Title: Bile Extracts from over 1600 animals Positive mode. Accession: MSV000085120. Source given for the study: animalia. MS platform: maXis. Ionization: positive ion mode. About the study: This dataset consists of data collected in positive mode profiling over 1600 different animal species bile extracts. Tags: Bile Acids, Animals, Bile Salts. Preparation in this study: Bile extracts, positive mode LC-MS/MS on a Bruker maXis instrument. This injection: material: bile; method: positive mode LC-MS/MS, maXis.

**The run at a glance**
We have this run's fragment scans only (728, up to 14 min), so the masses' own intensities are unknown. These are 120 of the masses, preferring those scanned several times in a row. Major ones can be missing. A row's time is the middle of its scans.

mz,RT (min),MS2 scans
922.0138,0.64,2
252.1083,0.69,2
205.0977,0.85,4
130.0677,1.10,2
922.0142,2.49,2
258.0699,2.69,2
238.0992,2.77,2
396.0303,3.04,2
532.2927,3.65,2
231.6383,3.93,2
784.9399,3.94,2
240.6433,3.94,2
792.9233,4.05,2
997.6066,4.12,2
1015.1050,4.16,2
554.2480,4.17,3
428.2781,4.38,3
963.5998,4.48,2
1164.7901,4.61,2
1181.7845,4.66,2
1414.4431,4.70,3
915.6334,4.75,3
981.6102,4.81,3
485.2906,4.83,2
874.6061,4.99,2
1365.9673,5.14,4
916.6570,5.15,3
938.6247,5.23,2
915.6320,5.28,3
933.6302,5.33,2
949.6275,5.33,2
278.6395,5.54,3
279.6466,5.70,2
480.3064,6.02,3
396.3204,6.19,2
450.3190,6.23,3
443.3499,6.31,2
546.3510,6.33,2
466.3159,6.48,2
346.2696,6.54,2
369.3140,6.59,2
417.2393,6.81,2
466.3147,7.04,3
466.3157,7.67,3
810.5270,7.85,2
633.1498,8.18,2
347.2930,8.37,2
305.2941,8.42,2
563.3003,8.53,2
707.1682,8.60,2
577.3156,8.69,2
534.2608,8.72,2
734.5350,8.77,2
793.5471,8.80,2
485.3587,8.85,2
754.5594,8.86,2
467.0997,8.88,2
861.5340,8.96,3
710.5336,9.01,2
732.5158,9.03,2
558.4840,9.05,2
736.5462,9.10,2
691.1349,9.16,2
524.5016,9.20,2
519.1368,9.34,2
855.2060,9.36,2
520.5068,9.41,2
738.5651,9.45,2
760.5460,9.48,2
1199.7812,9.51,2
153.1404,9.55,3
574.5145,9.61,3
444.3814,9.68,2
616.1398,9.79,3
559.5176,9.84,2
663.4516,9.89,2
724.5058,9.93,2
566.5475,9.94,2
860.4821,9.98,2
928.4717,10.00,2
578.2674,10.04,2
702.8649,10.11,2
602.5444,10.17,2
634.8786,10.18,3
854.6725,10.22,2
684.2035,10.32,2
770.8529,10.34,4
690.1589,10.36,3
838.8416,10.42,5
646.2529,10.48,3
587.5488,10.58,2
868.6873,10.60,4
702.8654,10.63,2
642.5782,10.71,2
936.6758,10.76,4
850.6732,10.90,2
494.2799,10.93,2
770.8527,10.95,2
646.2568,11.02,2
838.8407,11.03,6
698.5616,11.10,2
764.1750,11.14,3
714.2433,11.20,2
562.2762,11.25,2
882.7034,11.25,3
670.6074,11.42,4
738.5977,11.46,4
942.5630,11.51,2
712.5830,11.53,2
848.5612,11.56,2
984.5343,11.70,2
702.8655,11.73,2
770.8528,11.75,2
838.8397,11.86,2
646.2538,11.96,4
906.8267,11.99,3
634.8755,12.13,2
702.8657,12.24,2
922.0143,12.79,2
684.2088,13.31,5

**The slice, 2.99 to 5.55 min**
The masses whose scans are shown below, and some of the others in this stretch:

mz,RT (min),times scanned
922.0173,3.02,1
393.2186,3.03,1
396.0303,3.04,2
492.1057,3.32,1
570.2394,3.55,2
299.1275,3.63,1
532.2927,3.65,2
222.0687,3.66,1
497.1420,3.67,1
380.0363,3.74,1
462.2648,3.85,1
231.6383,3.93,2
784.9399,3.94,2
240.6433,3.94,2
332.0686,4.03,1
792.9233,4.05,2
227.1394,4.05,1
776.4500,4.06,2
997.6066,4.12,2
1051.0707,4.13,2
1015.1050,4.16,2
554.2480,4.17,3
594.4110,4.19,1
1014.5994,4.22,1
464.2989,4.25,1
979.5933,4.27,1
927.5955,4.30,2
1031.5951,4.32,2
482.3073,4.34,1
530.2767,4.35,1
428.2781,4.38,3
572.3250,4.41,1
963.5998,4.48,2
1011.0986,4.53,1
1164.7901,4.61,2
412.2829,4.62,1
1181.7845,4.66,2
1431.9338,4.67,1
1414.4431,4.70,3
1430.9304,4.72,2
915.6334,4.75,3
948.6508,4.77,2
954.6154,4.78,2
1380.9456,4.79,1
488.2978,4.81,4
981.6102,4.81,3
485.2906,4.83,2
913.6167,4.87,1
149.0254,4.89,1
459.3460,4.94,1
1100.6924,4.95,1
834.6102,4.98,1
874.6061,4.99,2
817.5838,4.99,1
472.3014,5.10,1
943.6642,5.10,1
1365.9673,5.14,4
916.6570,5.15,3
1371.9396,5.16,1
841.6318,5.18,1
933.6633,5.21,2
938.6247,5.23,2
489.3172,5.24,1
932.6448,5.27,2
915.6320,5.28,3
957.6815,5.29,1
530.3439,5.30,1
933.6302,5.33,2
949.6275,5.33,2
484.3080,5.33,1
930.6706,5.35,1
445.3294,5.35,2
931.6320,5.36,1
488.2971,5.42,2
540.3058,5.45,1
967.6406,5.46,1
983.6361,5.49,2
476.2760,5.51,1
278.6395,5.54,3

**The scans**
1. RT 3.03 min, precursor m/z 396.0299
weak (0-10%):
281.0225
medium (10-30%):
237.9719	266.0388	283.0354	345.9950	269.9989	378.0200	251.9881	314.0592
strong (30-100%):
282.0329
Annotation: Mass differences fit H2O to 378.0200. Candidate ion formulas, none certain: C15H14N3O6S2+ 0.39. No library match.

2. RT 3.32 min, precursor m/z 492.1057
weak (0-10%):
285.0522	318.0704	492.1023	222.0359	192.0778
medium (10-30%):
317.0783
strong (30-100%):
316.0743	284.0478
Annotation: Mass differences fit C6H8O6 to 316.0743. Candidate ion formulas, none certain: C21H22N3O9S+ 0.09. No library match.

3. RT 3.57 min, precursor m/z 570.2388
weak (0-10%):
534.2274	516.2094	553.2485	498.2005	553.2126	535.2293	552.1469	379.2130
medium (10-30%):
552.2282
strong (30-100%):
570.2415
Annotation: Mass differences fit NH3 to 553.2126, H2O to 552.2282, 3 H2O to 516.2094. No formula scored well. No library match.

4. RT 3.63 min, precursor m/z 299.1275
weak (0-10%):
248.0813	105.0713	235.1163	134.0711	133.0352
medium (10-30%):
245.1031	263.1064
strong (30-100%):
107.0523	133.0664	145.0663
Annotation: Composition C18H19O4+; not identified further. A better scan would help confirm this. Much of the strong signal is not assigned to this ion.

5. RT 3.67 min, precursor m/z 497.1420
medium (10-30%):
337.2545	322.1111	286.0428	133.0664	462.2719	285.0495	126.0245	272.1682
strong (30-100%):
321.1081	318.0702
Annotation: Ion formula probably C24H26NaO10+. This ion alone may not settle the call. Confidence 0.70.
Assigned peaks: 321.1081 C18H18NaO4+ (C6H8O6 lost)

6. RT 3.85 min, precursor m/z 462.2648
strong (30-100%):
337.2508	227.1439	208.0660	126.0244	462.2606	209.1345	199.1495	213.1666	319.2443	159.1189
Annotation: No formula scored well. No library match.

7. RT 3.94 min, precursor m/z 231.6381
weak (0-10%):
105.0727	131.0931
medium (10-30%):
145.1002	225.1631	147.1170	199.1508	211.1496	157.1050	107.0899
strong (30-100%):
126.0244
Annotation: No formula scored well. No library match.

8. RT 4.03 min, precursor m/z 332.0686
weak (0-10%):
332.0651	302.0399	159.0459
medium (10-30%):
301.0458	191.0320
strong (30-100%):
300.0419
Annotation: Tentatively COC(=O)Nc1nc2ccc(S(=O)(=O)c3ccccc3)cc2[nH]1 (C15H13N3O4S, [M+H]+). Confidence 0.62.
Assigned peaks: 300.0419 C14H10N3O3S+ (CH4O lost)
Structure candidates for C15H13N3O4S [M+H]+, most likely first: COC(=O)Nc1nc2ccc(S(=O)(=O)c3ccccc3)cc2[nH]1 62%; not listed 38%

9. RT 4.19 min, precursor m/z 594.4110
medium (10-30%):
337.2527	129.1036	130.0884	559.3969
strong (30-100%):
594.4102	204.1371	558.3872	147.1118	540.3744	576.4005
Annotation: Tentatively CC(CCC(=O)NCC(=O)NC(CCCCN)C(=O)O)C1CCC2C3C(O)CC4CC(O)CCC4(C)C3CC(O)C12C or a related isomer (C32H55N3O7, [M+H]+). Confidence 0.54.
Assigned peaks: 129.1036 C6H13N2O+; 147.1118 C6H15N2O2+; 204.1371 C13H18NO+; 558.3872 C32H52N3O5+ (2 H2O lost); 576.4005 C32H54N3O6+ (H2O lost); 594.4102 C32H56N3O7+ precursor

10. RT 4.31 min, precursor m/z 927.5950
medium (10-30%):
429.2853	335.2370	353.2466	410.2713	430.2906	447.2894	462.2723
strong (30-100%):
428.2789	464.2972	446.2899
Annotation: Ion formula probably C52H83N2O12+. Confidence 0.86.
Assigned peaks: 335.2370 C24H31O+; 428.2789 C26H38NO4+; 429.2853 C23H41O7+; 446.2899 C26H40NO5+; 447.2894 C30H39O3+

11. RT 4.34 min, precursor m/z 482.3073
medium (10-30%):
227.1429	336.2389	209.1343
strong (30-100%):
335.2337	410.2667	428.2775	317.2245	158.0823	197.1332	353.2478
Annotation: C26H44NO7+; most likely C26H43NO7 as [M+H]+. No structure assigned. Confidence 0.98.
Assigned peaks: 158.0823 C7H12NO3+; 197.1332 C15H17+; 227.1429 C16H19O+; 317.2245 C24H29+; 353.2478 C24H33O2+; 410.2667 C26H36NO3+; 428.2775 C26H38NO4+ (3 H2O lost)
Structure candidates for C26H43NO7 [M+H]+, most likely first: CC(CCC(=O)NCC(=O)O)C1CCC2C3C(O)CC4C(O)C(O)CCC4(C)C3CC(O)C12C 6%; CC(CCC(=O)NCC(=O)O)C1CCC2C3C(O)C(O)C4CC(O)CCC4(C)C3CC(O)C12C (in silico) 5%; CC(CCC(=O)NCC(=O)O)C1CCC2C3C(O)CC4CC(O)CC(O)C4(C)C3CC(O)C12C (in silico) 3%; not listed 86%

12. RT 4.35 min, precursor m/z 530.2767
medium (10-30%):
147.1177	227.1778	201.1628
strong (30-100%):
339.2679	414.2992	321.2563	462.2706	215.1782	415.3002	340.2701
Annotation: Tentatively glycodeoxycholic acid 3-sulfate, CC(CCC(=O)NCC(=O)O)C1CCC2C3CCC4CC(OS(=O)(=O)O)CCC4(C)C3CC(O)C12C (C26H43NO8S, [M+H]+). Confidence 0.54.
Assigned peaks: 147.1177 C11H15+; 201.1628 C15H21+; 215.1782 C16H23+; 227.1778 C17H23+; 321.2563 C24H33+; 339.2679 C24H35O+
Structure candidates for C26H43NO8S [M+H]+, most likely first: glycodeoxycholic acid 3-sulfate, CC(CCC(=O)NCC(=O)O)C1CCC2C3CCC4CC(OS(=O)(=O)O)CCC4(C)C3CC(O)C12C 54%; CC(CCC(=O)NCC(=O)O)C1CCC2C3C(O)CC4CC(OS(=O)(=O)O)CCC4(C)C3CCC12C 9%; glycochenodeoxycholic acid 7-sulfate, CC(CCC(=O)NCC(=O)O)C1CCC2C3C(OS(=O)(=O)O)CC4CC(O)CCC4(C)C3CCC12C 5%; not listed 32%

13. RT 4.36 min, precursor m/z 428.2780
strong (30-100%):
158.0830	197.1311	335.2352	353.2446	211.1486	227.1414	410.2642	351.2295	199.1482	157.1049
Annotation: Composition C26H38NO4+; not identified further. Confidence 0.99. Class: Steroids and steroid derivatives.
Assigned peaks: 197.1311 C15H17+; 199.1482 C15H19+; 211.1486 C16H19+; 227.1414 C16H19O+; 335.2352 C24H31O+ (C2H7NO3 lost); 351.2295 C24H31O2+ (C2H7NO2 lost); 353.2446 C24H33O2+ (C2H5NO2 lost)

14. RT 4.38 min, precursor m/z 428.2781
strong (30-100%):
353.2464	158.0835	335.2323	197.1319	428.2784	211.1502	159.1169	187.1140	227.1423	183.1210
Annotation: Composition C26H38NO4+; not identified further. A better scan would help confirm this.

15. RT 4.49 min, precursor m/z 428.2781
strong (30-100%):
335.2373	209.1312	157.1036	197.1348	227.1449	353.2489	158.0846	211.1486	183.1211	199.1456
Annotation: C26H38NO4+; most likely C26H41NO6 as [M+H-2H2O]+. No structure assigned.

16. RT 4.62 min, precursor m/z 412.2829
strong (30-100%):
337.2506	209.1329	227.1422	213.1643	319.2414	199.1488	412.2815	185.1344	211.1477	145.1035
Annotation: C26H38NO3+; most likely C26H41NO5 as [M+H-2H2O]+. No structure assigned. Confidence 0.88.
Assigned peaks: 199.1488 C15H19+; 209.1329 C16H17+; 211.1477 C16H19+; 213.1643 C16H21+ (C10H17NO3 lost); 227.1422 C16H19O+ (C10H19NO2 lost); 319.2414 C24H31+ (C2H7NO3 lost); 337.2506 C24H33O+ (C2H5NO2 lost); 412.2815 C26H38NO3+ precursor

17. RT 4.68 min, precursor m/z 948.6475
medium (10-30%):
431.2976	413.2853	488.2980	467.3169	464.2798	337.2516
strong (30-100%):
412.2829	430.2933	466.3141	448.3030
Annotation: Ion formula probably C52H90N3O12+. This ion alone may not settle the call. Confidence 0.77.
Assigned peaks: 337.2516 C24H33O+; 464.2798 C29H38NO4+

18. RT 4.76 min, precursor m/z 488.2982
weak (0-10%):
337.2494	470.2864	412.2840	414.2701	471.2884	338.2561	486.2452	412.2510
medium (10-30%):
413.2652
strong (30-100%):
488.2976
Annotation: Tentatively glycocholic acid, CC(CCC(=O)NCC(=O)O)C1CCC2C3C(O)CC4CC(O)CCC4(C)C3CC(O)C12C or a related isomer (C26H43NO6, [M+Na]+). Confidence 0.59.
Assigned peaks: 337.2494 C22H34NaO+ (C4H9NO5 lost); 338.2561 C16H36NO6+ (C10H7Na lost); 413.2652 C24H38NaO4+ (C2H5NO2 lost); 470.2864 C26H41NNaO5+ (H2O lost); 488.2976 C26H43NNaO6+ precursor

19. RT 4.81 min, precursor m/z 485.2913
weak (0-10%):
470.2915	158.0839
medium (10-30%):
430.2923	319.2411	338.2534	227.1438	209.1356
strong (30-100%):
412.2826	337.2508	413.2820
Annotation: Ion formula probably C26H45O6S+. Confidence 0.82. Class: Steroids and steroid derivatives. A better scan would help confirm this.
Assigned peaks: 209.1356 C13H21S+; 227.1438 C16H19O+; 319.2411 C24H31+; 337.2508 C24H33O+
Structure candidates, most likely first: CCC(CCC(C)C1CCC2C3C(O)CC4CC(O)CCC4(C)C3CC(O)C12C)OS(=O)(=O)O as [M+H-H2O]+ (in silico) 5%; CCC1C(O)C2C3CCC(C(C)CCCOS(=O)(=O)O)C3(C)CC(O)C2C2(C)CCC(O)CC12 as [M+H-H2O]+ 3%; CC(C)C(CCC(C)C1CCC2C1CCC1C2C(O)CC2CC(=O)CCC21C)OS(=O)(=O)O as [M+H]+ 3%; not listed 89%

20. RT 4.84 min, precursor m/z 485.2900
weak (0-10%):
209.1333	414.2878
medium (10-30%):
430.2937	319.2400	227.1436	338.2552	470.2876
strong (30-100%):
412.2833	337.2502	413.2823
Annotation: Composition C26H45O6S+; not identified further. Confidence 0.96. Class: Steroids and steroid derivatives. A better scan would help confirm this.
Assigned peaks: 209.1333 C16H17+; 227.1436 C16H19O+; 319.2400 C24H31+; 337.2502 C24H33O+

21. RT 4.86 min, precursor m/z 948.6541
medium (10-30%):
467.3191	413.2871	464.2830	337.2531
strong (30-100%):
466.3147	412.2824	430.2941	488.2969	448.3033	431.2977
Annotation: Tentatively glycocholic acid, CC(CCC(=O)NCC(=O)O)C1CCC2C3C(O)CC4CC(O)CCC4(C)C3CC(O)C12C (C26H43NO6, [2M+NH4]+). This ion alone may not settle the call. Confidence 0.59.
Assigned peaks: 337.2531 C24H33O+

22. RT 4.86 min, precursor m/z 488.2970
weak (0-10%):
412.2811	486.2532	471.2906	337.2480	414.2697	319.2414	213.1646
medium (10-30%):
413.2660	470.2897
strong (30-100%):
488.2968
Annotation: Composition C26H43NNaO6+; not identified further. Confidence 1.00. Class: Steroids and steroid derivatives.
Assigned peaks: 213.1646 C16H21+; 337.2480 C22H34NaO+ (C4H9NO5 lost); 413.2660 C24H38NaO4+ (C2H5NO2 lost); 470.2897 C26H41NNaO5+ (H2O lost); 488.2968 C26H43NNaO6+ precursor

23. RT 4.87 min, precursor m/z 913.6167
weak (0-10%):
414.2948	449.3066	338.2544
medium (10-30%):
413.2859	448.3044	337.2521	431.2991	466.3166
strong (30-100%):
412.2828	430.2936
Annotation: Tentatively CC(CCC(=O)NCC(=O)OC1CCC2(C)C(C1)CC(O)C1C2CC(O)C2(C)C(C(C)CCC(=O)NCC(=O)O)CCC12)C1CCC2C3C(O)CC4CC(O)CCC4(C)C3CC(O)C12C (C52H84N2O11, [M+H]+). Confidence 0.52.
Assigned peaks: 337.2521 C24H33O+; 412.2828 C26H38NO3+; 430.2936 C26H40NO4+; 448.3044 C26H42NO5+; 466.3166 C26H44NO6+
Structure candidates for C52H84N2O11 [M+H]+, most likely first: CC(CCC(=O)NCC(=O)OC1CCC2(C)C(C1)CC(O)C1C2CC(O)C2(C)C(C(C)CCC(=O)NCC(=O)O)CCC12)C1CCC2C3C(O)CC4CC(O)CCC4(C)C3CC(O)C12C 52%; not listed 48%

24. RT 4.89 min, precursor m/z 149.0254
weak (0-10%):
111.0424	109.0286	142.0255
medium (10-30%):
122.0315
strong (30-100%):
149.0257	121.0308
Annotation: Mass differences fit CO to 121.0308. Candidate ion formulas, none certain: C5H9O3S+ 0.26. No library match.

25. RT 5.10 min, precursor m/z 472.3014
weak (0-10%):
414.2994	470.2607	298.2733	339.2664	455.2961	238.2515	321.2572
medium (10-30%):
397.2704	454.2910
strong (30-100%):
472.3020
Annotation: Tentatively glycodeoxycholic acid, CC(CCC(=O)NCC(=O)O)C1CCC2C3CCC4CC(O)CCC4(C)C3CC(O)C12C (C26H43NO5, [M+Na]+). Confidence 0.60.
Assigned peaks: 238.2515 C16H32N+; 298.2733 C18H36NO2+ (C8H7NaO3 lost); 397.2704 C24H38NaO3+ (C2H5NO2 lost); 454.2910 C26H41NNaO4+ (H2O lost); 472.3020 C26H43NNaO5+ precursor
Structure candidates for C26H43NO5 [M+Na]+, most likely first: glycodeoxycholic acid, CC(CCC(=O)NCC(=O)O)C1CCC2C3CCC4CC(O)CCC4(C)C3CC(O)C12C 60%; CC(CCC(=O)NCC(=O)O)C1CCC2C3C(O)CC4CCCCC4(C)C3CC(O)C12C (in silico) 3%; not listed 37%

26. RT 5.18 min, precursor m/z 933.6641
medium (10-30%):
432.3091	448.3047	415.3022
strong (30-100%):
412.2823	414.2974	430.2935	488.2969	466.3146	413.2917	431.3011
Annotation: Ion formula probably C54H93O12+. Confidence 0.87. Class: Steroids and steroid derivatives. This ion alone may not settle the call.
Assigned peaks: 413.2917 C23H41O6+; 431.3011 C23H43O7+

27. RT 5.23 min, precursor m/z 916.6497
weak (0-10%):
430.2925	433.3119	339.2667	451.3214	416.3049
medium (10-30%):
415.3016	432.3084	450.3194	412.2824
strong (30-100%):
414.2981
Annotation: Ion formula probably C52H90N3O10+. This ion alone may not settle the call. Confidence 0.69.

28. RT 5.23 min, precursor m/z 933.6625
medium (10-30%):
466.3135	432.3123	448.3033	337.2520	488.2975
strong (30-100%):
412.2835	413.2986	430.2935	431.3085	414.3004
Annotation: Tentatively CC(CCCC(CO)C(=O)O)C1CCC2C3C(O)CC4CC(O)CCC4(C)C3CC(O)C12C or a related isomer (C27H46O6, [2M+H]+). This ion alone may not settle the call. Confidence 0.50.
Assigned peaks: 337.2520 C24H33O+

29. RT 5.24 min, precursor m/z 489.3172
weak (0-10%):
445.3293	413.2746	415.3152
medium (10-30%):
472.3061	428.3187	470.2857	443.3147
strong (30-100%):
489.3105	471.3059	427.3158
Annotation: Mass differences fit H2O to 471.3059, CO2 to 445.3293, CH2O2 to 443.3147. Candidate ion formulas, none certain: C24H45N2O8+ 0.39. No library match.

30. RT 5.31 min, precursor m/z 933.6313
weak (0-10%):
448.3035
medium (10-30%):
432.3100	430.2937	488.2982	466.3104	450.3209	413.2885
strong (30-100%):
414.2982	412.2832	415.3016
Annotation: Ion formula probably C52H87N2O12+. What was isolated is the M+2 isotope of that ion. Confidence 0.69.

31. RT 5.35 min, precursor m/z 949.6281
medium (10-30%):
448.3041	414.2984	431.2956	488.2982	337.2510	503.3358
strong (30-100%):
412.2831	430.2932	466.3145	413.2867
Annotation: Ion formula probably C52H89N2O13+. This ion alone may not settle the call. Confidence 0.52.
Assigned peaks: 412.2831 C26H38NO3+; 414.2984 C26H40NO3+; 430.2932 C26H40NO4+; 448.3041 C26H42NO5+

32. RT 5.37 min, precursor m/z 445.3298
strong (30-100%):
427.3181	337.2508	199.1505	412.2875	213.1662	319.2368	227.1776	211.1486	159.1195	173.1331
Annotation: Composition C28H45O4+; not identified further. Much of the strong signal is not assigned to this ion.

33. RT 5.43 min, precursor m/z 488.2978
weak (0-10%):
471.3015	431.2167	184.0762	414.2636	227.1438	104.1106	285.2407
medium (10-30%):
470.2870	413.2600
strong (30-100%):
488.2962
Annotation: Tentatively glycocholic acid, CC(CCC(=O)NCC(=O)O)C1CCC2C3C(O)CC4CC(O)CCC4(C)C3CC(O)C12C or a related isomer (C26H43NO6, [M+Na]+).

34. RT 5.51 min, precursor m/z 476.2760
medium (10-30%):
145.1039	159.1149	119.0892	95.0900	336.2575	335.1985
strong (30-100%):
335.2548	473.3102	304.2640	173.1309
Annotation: Lipid: LPE 18:3 (C23H42NO7P, [M+H]+).
Assigned peaks: 173.1309 C13H17+; 304.2640 C20H34NO+ (C3H9O6P lost); 335.1985 C16H32O5P+ (C7H11NO2 lost)

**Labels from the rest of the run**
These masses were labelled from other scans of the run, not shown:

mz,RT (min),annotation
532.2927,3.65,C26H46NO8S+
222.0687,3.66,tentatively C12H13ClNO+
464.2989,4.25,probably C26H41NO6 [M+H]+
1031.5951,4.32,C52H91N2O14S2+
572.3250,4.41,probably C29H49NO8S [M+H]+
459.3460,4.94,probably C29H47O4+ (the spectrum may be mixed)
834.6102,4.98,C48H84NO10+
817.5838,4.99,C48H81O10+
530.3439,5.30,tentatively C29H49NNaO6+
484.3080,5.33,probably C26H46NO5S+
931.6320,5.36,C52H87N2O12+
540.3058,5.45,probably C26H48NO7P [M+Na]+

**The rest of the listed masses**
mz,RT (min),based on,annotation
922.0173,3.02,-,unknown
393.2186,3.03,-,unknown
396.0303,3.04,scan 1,unknown
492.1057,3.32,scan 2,unknown
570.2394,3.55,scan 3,unknown
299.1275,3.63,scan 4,probably C18H19O4+ (the spectrum may be mixed)
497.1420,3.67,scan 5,tentatively C24H26NaO10+
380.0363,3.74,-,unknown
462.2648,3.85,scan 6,unknown
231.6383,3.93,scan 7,unknown
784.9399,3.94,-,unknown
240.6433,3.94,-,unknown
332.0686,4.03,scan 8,"tentatively COC(=O)Nc1nc2ccc(S(=O)(=O)c3ccccc3)cc2[nH]1, C15H13N3O4S [M+H]+"
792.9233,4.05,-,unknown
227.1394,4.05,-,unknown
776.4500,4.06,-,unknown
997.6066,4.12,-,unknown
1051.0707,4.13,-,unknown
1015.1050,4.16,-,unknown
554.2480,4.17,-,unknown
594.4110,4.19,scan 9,"tentatively CC(CCC(=O)NCC(=O)NC(CCCCN)C(=O)O)C1CCC2C3C(O)CC4CC(O)CCC4(C)C3CC(O)C12C or an isomer, C32H55N3O7 [M+H]+"
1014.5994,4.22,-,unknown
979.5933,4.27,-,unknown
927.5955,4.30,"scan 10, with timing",probably [2M+H]+ of the molecule that gives 464.2989 (C26H41NO6)
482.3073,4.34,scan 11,probably C26H43NO7 [M+H]+
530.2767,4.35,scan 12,"tentatively glycodeoxycholic acid 3-sulfate, C26H43NO8S [M+H]+"
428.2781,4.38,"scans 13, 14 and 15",probably C26H41NO6 [M+H-2H2O]+
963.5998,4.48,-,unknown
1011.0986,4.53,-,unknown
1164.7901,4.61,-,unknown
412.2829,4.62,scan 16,probably C26H41NO5 [M+H-2H2O]+
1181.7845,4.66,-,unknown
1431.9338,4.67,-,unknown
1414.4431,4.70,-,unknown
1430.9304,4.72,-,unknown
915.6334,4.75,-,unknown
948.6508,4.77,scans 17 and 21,"tentatively glycocholic acid, C26H43NO6 [2M+NH4]+"
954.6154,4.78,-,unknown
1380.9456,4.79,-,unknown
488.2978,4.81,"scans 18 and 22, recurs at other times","tentatively glycocholic acid or an isomer, C26H43NO6 [M+Na]+ (perhaps background, or a peak's tail)"
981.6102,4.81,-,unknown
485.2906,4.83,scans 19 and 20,tentatively C26H45O6S+
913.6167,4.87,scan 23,"tentatively CC(CCC(=O)NCC(=O)OC1CCC2(C)C(C1)CC(O)C1C2CC(O)C2(C)C(C(C)CCC(=O)NCC(=O)O)CCC12)C1CCC2C3C(O)CC4CC(O)CCC4(C)C3CC(O)C12C, C52H84N2O11 [M+H]+"
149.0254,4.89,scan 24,unknown
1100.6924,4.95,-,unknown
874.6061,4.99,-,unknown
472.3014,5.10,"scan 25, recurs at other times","tentatively glycodeoxycholic acid, C26H43NO5 [M+Na]+ (perhaps background, or a peak's tail)"
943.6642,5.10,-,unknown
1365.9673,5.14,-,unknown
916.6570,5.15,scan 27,tentatively C52H90N3O10+
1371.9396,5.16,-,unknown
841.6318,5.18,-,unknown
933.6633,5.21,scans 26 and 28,"tentatively CC(CCCC(CO)C(=O)O)C1CCC2C3C(O)CC4CC(O)CCC4(C)C3CC(O)C12C or an isomer, C27H46O6 [2M+H]+"
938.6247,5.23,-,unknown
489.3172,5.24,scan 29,unknown
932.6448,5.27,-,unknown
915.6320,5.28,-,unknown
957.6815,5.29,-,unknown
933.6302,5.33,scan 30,perhaps an isotope peak of C52H87N2O12+
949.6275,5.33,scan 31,tentatively C52H89N2O13+
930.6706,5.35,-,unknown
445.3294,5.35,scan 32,probably C28H45O4+ (the spectrum may be mixed)
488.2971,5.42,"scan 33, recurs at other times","tentatively glycocholic acid or an isomer, C26H43NO6 [M+Na]+ (perhaps background, or a peak's tail)"
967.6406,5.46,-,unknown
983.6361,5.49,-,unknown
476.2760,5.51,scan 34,"LPE 18:3, C23H42NO7P [M+H]+"
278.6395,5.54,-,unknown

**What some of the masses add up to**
- At 4.25 min, 2 masses probably come from one molecule, C26H41NO6: 464.2989 [M+H]+ and 927.5955 [2M+H]+.